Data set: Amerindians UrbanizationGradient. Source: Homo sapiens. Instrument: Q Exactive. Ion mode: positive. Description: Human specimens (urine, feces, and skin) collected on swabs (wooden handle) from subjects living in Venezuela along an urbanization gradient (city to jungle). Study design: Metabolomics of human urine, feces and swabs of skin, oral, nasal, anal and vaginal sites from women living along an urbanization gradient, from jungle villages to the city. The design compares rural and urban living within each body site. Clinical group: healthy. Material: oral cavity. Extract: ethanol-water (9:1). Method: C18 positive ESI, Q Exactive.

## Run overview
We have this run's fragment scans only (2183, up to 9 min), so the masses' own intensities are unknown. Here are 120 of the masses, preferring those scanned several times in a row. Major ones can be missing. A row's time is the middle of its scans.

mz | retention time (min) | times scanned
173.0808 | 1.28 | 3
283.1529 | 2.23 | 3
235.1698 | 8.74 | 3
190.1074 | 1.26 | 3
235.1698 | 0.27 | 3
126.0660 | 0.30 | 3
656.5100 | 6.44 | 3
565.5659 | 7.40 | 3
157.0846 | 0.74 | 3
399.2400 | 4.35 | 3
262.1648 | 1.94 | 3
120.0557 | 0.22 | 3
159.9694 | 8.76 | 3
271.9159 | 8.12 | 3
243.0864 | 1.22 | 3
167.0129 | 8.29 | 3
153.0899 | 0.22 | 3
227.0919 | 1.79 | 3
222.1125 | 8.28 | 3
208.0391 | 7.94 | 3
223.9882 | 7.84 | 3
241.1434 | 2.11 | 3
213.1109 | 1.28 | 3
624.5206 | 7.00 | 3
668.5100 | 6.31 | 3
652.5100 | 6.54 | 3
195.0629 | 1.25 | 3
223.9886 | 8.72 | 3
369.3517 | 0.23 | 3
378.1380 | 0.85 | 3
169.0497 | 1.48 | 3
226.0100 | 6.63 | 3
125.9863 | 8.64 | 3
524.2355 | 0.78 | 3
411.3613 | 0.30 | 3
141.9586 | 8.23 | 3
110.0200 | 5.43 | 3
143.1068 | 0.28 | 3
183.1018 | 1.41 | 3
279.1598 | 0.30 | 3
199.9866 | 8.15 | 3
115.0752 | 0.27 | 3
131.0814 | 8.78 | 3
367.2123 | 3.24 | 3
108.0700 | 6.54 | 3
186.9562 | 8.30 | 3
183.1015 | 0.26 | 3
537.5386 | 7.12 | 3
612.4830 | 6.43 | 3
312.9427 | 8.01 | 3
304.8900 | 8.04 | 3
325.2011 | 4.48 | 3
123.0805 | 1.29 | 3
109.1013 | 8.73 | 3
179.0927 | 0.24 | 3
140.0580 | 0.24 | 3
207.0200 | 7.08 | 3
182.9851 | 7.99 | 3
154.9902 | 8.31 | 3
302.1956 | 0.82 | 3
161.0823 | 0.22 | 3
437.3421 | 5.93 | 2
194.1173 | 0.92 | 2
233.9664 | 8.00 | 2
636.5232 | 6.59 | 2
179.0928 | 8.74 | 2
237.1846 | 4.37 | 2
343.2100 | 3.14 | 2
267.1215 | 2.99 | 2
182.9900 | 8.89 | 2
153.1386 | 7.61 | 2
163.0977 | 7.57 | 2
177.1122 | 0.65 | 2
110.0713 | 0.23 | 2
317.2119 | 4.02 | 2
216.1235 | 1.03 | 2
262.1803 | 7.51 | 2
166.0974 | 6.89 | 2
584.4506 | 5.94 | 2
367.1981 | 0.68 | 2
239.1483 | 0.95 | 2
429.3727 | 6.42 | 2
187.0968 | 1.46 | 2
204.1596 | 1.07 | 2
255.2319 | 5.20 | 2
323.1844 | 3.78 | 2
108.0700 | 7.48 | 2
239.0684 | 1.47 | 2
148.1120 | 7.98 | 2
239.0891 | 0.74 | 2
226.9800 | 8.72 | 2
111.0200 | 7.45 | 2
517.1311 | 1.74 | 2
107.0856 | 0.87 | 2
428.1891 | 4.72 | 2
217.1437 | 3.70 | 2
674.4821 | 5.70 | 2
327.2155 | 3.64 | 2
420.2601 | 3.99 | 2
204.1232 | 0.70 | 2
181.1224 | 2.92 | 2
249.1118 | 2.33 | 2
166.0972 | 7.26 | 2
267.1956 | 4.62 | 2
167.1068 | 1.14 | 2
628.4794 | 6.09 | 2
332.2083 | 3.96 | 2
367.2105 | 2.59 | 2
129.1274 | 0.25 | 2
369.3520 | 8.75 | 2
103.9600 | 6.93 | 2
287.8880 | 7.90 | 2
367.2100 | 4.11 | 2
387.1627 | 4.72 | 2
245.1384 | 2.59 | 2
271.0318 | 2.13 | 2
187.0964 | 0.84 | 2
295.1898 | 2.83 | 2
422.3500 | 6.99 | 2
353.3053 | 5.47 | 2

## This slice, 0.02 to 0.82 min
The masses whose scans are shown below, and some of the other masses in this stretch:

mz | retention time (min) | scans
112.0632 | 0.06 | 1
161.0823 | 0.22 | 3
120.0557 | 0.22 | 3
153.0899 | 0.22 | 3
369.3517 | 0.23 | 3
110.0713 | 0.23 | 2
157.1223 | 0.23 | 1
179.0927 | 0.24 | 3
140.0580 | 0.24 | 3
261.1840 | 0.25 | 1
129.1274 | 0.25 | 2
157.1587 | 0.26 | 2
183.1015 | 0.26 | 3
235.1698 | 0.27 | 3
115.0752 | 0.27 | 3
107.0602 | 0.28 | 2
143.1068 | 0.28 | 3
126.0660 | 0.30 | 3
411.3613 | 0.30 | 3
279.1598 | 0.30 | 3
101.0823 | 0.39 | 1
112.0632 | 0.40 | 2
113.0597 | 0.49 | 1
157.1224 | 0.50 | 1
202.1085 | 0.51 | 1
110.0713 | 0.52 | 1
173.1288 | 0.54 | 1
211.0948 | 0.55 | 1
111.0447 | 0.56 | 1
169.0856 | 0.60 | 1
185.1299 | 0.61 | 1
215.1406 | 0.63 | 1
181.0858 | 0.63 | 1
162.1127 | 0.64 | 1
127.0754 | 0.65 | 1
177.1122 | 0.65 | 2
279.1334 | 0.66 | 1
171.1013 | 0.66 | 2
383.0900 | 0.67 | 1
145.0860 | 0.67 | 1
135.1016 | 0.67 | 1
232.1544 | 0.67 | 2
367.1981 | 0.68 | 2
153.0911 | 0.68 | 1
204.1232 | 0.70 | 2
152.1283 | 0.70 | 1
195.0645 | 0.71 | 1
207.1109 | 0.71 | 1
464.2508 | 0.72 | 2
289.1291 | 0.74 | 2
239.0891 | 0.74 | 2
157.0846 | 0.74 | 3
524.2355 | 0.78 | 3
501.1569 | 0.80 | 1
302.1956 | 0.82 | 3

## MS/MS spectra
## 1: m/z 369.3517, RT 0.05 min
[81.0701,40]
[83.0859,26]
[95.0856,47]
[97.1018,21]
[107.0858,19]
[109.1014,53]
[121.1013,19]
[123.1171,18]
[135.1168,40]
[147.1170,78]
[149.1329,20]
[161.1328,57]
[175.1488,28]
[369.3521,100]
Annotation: Composition C27H45+; not identified further. Confidence 1.00. Likely class: Steroids and steroid derivatives.

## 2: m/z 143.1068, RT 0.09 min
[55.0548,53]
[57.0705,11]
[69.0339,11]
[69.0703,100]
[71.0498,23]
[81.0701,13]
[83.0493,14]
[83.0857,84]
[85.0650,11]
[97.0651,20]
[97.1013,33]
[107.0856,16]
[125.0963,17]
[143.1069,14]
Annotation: Fragments: 83.0857 C6H11+, 69.0703 C5H9+, 55.0548 C4H7+. Ion C8H15O2+, likely [M+H]+ of C8H14O2; structure open. Confidence 0.81.
Ranked candidates for C8H14O2 [M+H]+: CCCC1CCCC(=O)O1 0.10; other 0.90

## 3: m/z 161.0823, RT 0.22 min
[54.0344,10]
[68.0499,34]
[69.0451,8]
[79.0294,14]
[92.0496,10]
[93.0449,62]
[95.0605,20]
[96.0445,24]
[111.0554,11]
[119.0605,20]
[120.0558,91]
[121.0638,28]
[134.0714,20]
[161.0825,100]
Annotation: Assigned product ions: 120.0558 C6H6N3+, 93.0449 C5H5N2+, 68.0499 C4H6N+. Composition C8H9N4+; not identified further. Confidence 1.00.

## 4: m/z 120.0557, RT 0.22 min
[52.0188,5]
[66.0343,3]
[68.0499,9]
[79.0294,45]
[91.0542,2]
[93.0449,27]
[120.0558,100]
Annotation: Fragment formulas: 93.0449 C5H5N2+, 79.0294 C4H3N2+. Composition C6H6N3+; not identified further. Confidence 1.00.

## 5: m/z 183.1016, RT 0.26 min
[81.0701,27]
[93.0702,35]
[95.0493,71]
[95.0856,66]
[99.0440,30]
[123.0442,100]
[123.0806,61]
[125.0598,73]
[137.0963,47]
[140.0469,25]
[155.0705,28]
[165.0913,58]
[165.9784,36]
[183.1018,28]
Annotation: Composition C10H15O3+; not identified further. Confidence 1.00.

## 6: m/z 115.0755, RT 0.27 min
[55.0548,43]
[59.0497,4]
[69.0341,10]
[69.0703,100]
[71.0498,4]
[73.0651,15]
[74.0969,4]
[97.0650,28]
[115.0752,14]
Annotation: Fragments: 69.0703 C5H9+, 55.0548 C4H7+. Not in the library, but it fragments like Mevalolactone (CC1(O)CCOC(=O)C1) offset by -15.9949 = -O. (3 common, 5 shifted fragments) Formula C6H10O2, [M+H]+. Reads as one oxygen fewer (a deoxy form). Treat the relationship as a lead only.

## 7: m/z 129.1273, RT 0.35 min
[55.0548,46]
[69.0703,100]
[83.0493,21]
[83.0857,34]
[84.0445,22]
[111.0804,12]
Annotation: Fragment formulas: 83.0857 C6H11+, 69.0703 C5H9+, 55.0548 C4H7+. Ion C8H17O+, likely [M+H]+ of C8H16O; structure open. Confidence 0.94.
Ranked candidates for C8H16O [M+H]+: 1-Octen-3-ol, C=CC(O)CCCCC 0.10; 3,4-dimethylhexanal, CCC(C)C(C)CC=O 0.03; other 0.87

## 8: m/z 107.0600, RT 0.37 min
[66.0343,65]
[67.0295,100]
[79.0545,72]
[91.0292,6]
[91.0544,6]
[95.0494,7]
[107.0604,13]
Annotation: Peaks explained: 67.0295 C3H3N2+, 66.0343 C4H4N+. Composition C6H7N2+; not identified further. Confidence 1.00.

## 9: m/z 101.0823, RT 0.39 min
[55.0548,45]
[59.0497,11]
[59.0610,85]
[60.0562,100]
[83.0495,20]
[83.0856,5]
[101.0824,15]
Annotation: Composition C3H9N4+; not identified further. Confidence 0.99. Likely class: Organonitrogen compounds.

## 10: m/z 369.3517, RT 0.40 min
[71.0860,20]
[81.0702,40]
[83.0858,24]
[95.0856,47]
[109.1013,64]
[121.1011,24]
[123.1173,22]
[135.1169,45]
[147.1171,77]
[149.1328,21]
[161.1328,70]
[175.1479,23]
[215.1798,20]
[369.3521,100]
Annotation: Composition C27H45+; not identified further. Confidence 1.00. Likely class: Steroids and steroid derivatives.

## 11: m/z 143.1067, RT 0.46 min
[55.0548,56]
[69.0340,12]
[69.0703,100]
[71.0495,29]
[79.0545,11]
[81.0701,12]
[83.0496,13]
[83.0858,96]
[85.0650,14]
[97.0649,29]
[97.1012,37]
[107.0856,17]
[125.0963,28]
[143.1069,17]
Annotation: Fragment formulas: 97.1012 C7H13+, 97.0649 C6H9O+, 83.0858 C6H11+, 71.0495 C4H7O+, 69.0703 C5H9+, 55.0548 C4H7+. Ion C8H15O2+, likely [M+H]+ of C8H14O2; structure open. Confidence 0.81.
Ranked candidates for C8H14O2 [M+H]+: CCCC1CCCC(=O)O1 0.10; other 0.90

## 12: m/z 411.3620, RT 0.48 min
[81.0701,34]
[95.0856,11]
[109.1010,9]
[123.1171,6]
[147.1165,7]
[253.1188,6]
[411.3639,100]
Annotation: Best ion formula, uncertain: C29H47O+. Confidence 0.89.

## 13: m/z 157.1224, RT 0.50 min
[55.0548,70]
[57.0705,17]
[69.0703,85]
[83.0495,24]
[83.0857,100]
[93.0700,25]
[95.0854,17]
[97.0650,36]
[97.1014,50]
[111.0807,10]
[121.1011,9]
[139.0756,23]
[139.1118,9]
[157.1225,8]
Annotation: Assigned ions: 97.1014 C7H13+, 83.0857 C6H11+, 69.0703 C5H9+, 55.0548 C4H7+. Ion C9H17O2+, likely [M+H]+ of C9H16O2; structure open. Confidence 0.97. Likely class: Lactones.
Ranked candidates for C9H16O2 [M+H]+: Hept-trans-2-en-1-yl acetate, CCCCC=CCOC(C)=O 0.07; hex-2-en-1-yl propanoate, CCCC=CCOC(=O)CC 0.06; Delta-nonalactone, CCCCC1CCCC(=O)O1 0.04; Allyl hexanoate, C=CCOC(=O)CCCCC 0.03; other 0.80

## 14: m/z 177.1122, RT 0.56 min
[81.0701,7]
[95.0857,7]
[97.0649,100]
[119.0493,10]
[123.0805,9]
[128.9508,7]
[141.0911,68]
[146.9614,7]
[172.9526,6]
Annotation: Ion C8H17O4+, likely [M+H]+ of C8H16O4; structure open. Confidence 0.96.
Ranked candidates for C8H16O4 [M+H]+: CC(O)C1(O)CCC(O)OC1C (in silico) 0.18; 2,3-Dihydropyrenophorolic acid, CC(O)CCC(O)CCC(=O)O 0.04; other 0.78

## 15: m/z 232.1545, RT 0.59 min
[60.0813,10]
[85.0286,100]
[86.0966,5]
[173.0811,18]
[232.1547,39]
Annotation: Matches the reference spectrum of CAR 4:0: C11H22NO4, ion [M]+. The spectrum gives chain length, not branching or attachment site. (acylcarnitine)

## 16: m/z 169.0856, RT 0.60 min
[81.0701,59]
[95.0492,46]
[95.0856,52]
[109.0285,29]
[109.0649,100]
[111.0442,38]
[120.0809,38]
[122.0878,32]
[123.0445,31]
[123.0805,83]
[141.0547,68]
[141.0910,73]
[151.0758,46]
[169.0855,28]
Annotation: Fragment formulas: 141.0910 C8H13O2+, 109.0649 C7H9O+. Precursor ion composition C9H13O3+; no structure assigned.

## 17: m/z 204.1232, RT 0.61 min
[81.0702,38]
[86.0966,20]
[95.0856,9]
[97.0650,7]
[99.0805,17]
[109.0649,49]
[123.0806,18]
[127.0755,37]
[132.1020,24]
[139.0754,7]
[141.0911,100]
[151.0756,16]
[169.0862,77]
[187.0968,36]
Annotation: Composition C9H18NO4+; not identified further. Confidence 1.00.

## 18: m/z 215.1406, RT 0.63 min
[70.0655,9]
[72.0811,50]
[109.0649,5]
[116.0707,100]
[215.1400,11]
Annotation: Assigned product ions: 116.0707 C5H10NO2+, 72.0811 C4H10N+, 70.0655 C4H8N+. Ion C10H19N2O3+, likely [M+H]+ of C10H18N2O3; structure open. Confidence 0.99. Likely class: Carboxylic acids and derivatives.

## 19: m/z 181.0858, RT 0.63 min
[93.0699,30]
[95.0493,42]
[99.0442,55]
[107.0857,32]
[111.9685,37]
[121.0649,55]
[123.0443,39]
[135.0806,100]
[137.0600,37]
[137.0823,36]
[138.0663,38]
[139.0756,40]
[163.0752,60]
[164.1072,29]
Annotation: Composition C10H13O3+; not identified further. Confidence 0.92.

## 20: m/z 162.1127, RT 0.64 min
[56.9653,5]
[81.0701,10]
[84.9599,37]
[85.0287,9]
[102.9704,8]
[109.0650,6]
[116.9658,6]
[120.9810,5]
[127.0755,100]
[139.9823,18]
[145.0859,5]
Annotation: Ion C7H16NO3+, likely [M+NH4]+ of C7H12O3; structure open. Confidence 0.96.
Ranked candidates for C7H12O3 [M+NH4]+: 5-(2-hydroxypropyl)oxolan-2-one, CC(O)CC1CCC(=O)O1 0.24; 3-(oxolan-2-yl)propanoic acid, O=C(O)CCC1CCCO1 0.04; other 0.72

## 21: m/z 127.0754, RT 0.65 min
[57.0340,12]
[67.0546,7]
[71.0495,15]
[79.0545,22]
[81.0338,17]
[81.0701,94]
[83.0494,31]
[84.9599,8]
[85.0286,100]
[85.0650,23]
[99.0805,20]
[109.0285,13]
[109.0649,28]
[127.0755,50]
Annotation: Comes out with scan 20, and the two masses fit one molecule, C7H12O3, as [M+NH4]+ there and [M+H-H2O]+ here. The ion is then C7H11O2+.

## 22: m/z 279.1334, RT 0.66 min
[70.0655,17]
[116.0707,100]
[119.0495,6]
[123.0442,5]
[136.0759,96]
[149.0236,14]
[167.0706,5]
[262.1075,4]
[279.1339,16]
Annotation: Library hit: tyrosyl-proline; C14H18N2O4; [M+H]+; C1(C(=O)O)CCCN1C(=O)C(N)Cc1ccc(O)cc1. (Carboxylic acids and derivatives)

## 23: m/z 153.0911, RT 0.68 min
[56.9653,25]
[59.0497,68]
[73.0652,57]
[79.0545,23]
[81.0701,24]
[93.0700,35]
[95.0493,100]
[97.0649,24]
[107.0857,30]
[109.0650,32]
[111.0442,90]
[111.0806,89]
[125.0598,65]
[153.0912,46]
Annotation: Composition C9H13O2+; not identified further. Confidence 1.00.

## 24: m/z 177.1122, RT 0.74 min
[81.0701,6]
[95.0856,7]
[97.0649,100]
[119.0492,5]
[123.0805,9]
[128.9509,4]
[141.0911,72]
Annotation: Ion C8H17O4+, likely [M+H]+ of C8H16O4; structure open. Confidence 0.97.
Ranked candidates for C8H16O4 [M+H]+: CC(O)C1(O)CCC(O)OC1C (in silico) 0.18; 2,3-Dihydropyrenophorolic acid, CC(O)CCC(O)CCC(=O)O 0.04; other 0.78

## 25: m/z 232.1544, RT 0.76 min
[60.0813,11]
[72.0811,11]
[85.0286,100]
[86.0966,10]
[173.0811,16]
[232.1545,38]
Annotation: C11H22NO4, seen as [M]+: CAR 4:0. Compound class: acylcarnitine.

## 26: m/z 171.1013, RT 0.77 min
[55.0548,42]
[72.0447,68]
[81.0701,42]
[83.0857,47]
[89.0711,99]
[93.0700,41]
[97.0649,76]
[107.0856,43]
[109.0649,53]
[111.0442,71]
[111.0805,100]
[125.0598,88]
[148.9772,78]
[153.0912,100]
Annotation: Ion C9H15O3+, likely [M+H]+ of C9H14O3; structure open. Confidence 0.96.

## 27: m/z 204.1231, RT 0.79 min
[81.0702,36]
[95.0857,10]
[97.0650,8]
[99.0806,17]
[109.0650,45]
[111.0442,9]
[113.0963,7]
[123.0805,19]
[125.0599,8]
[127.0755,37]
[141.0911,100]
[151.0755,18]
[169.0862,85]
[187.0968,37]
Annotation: Ion C9H18NO4+, likely [M+NH4]+ of C9H14O4; structure open. Confidence 0.99.

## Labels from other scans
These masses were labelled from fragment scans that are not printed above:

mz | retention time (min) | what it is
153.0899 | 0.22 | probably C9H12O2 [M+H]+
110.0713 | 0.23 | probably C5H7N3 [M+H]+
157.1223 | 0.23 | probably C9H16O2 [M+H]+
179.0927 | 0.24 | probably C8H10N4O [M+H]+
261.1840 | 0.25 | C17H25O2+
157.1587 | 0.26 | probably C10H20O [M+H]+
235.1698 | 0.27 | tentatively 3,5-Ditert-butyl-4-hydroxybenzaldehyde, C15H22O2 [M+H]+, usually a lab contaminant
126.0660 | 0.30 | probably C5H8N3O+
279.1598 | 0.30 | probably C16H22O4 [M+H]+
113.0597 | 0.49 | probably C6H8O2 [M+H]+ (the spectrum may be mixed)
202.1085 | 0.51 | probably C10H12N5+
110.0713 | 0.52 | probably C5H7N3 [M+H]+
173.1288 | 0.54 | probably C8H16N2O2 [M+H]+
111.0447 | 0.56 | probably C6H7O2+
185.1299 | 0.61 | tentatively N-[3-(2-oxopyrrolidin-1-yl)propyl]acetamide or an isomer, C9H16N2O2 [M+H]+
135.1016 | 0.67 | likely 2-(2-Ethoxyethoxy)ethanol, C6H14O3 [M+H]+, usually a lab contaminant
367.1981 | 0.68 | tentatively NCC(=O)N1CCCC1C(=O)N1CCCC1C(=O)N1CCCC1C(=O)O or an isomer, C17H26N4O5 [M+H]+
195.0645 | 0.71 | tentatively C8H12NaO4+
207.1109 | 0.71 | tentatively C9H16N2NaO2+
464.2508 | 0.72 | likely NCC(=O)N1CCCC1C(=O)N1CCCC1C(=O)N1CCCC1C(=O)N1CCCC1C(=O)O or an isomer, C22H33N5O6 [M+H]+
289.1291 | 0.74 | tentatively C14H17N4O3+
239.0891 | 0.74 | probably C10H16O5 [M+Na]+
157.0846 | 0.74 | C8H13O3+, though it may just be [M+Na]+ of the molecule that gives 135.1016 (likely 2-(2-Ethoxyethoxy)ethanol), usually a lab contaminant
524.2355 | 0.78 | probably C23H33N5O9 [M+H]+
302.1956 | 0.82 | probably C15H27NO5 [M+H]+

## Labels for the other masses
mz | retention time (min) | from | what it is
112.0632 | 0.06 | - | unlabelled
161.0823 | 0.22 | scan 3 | C8H9N4+
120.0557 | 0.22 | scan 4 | C6H6N3+
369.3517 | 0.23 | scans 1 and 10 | C27H45+
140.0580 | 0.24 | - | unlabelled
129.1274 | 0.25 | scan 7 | probably C8H16O [M+H]+
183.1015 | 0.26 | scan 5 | C10H15O3+
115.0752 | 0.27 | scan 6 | probably C6H10O2 [M+H]+
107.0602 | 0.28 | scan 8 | C6H7N2+
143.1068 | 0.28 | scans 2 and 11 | probably C8H14O2 [M+H]+
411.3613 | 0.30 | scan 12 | tentatively C29H47O+
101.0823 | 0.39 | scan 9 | C3H9N4+
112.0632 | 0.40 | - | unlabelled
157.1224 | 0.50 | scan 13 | probably C9H16O2 [M+H]+
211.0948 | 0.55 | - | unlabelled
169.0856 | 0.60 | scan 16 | C9H13O3+
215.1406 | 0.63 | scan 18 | probably C10H18N2O3 [M+H]+
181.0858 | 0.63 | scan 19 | C10H13O3+
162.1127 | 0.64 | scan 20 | probably C7H12O3 [M+NH4]+
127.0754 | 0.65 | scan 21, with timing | probably [M+H-H2O]+ of the molecule that gives 162.1127 (C7H12O3)
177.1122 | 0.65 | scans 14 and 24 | probably C8H16O4 [M+H]+
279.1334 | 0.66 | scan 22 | putatively tyrosyl-proline, C14H18N2O4 [M+H]+
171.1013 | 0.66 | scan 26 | probably C9H14O3 [M+H]+
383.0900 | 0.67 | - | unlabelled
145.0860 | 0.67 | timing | probably [M+H]+ of the molecule that gives 162.1127 (C7H12O3)
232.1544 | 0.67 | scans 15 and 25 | putatively CAR 4:0, C11H22NO4 [M]+
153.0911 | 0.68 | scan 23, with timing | probably [M+H-H2O]+ of the molecule that gives 171.1013 (C9H14O3)
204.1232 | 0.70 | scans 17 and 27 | probably C9H14O4 [M+NH4]+
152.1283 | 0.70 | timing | probably [M+NH4]+ of the molecule that gives 135.1016 (likely 2-(2-Ethoxyethoxy)ethanol), usually a lab contaminant
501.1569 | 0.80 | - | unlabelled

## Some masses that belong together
- At 0.64 min, 3 masses probably come from one molecule, C7H12O3: 162.1127 [M+NH4]+, 145.0860 [M+H]+ and 127.0754 [M+H-H2O]+.
- At 0.66 min, 2 masses probably come from one molecule, C9H14O3: 171.1013 [M+H]+ and 153.0911 [M+H-H2O]+.
- At 0.67 min, 2 masses probably come from one molecule, likely 2-(2-Ethoxyethoxy)ethanol (C6H14O3), usually a lab contaminant: 135.1016 [M+H]+ and 152.1283 [M+NH4]+.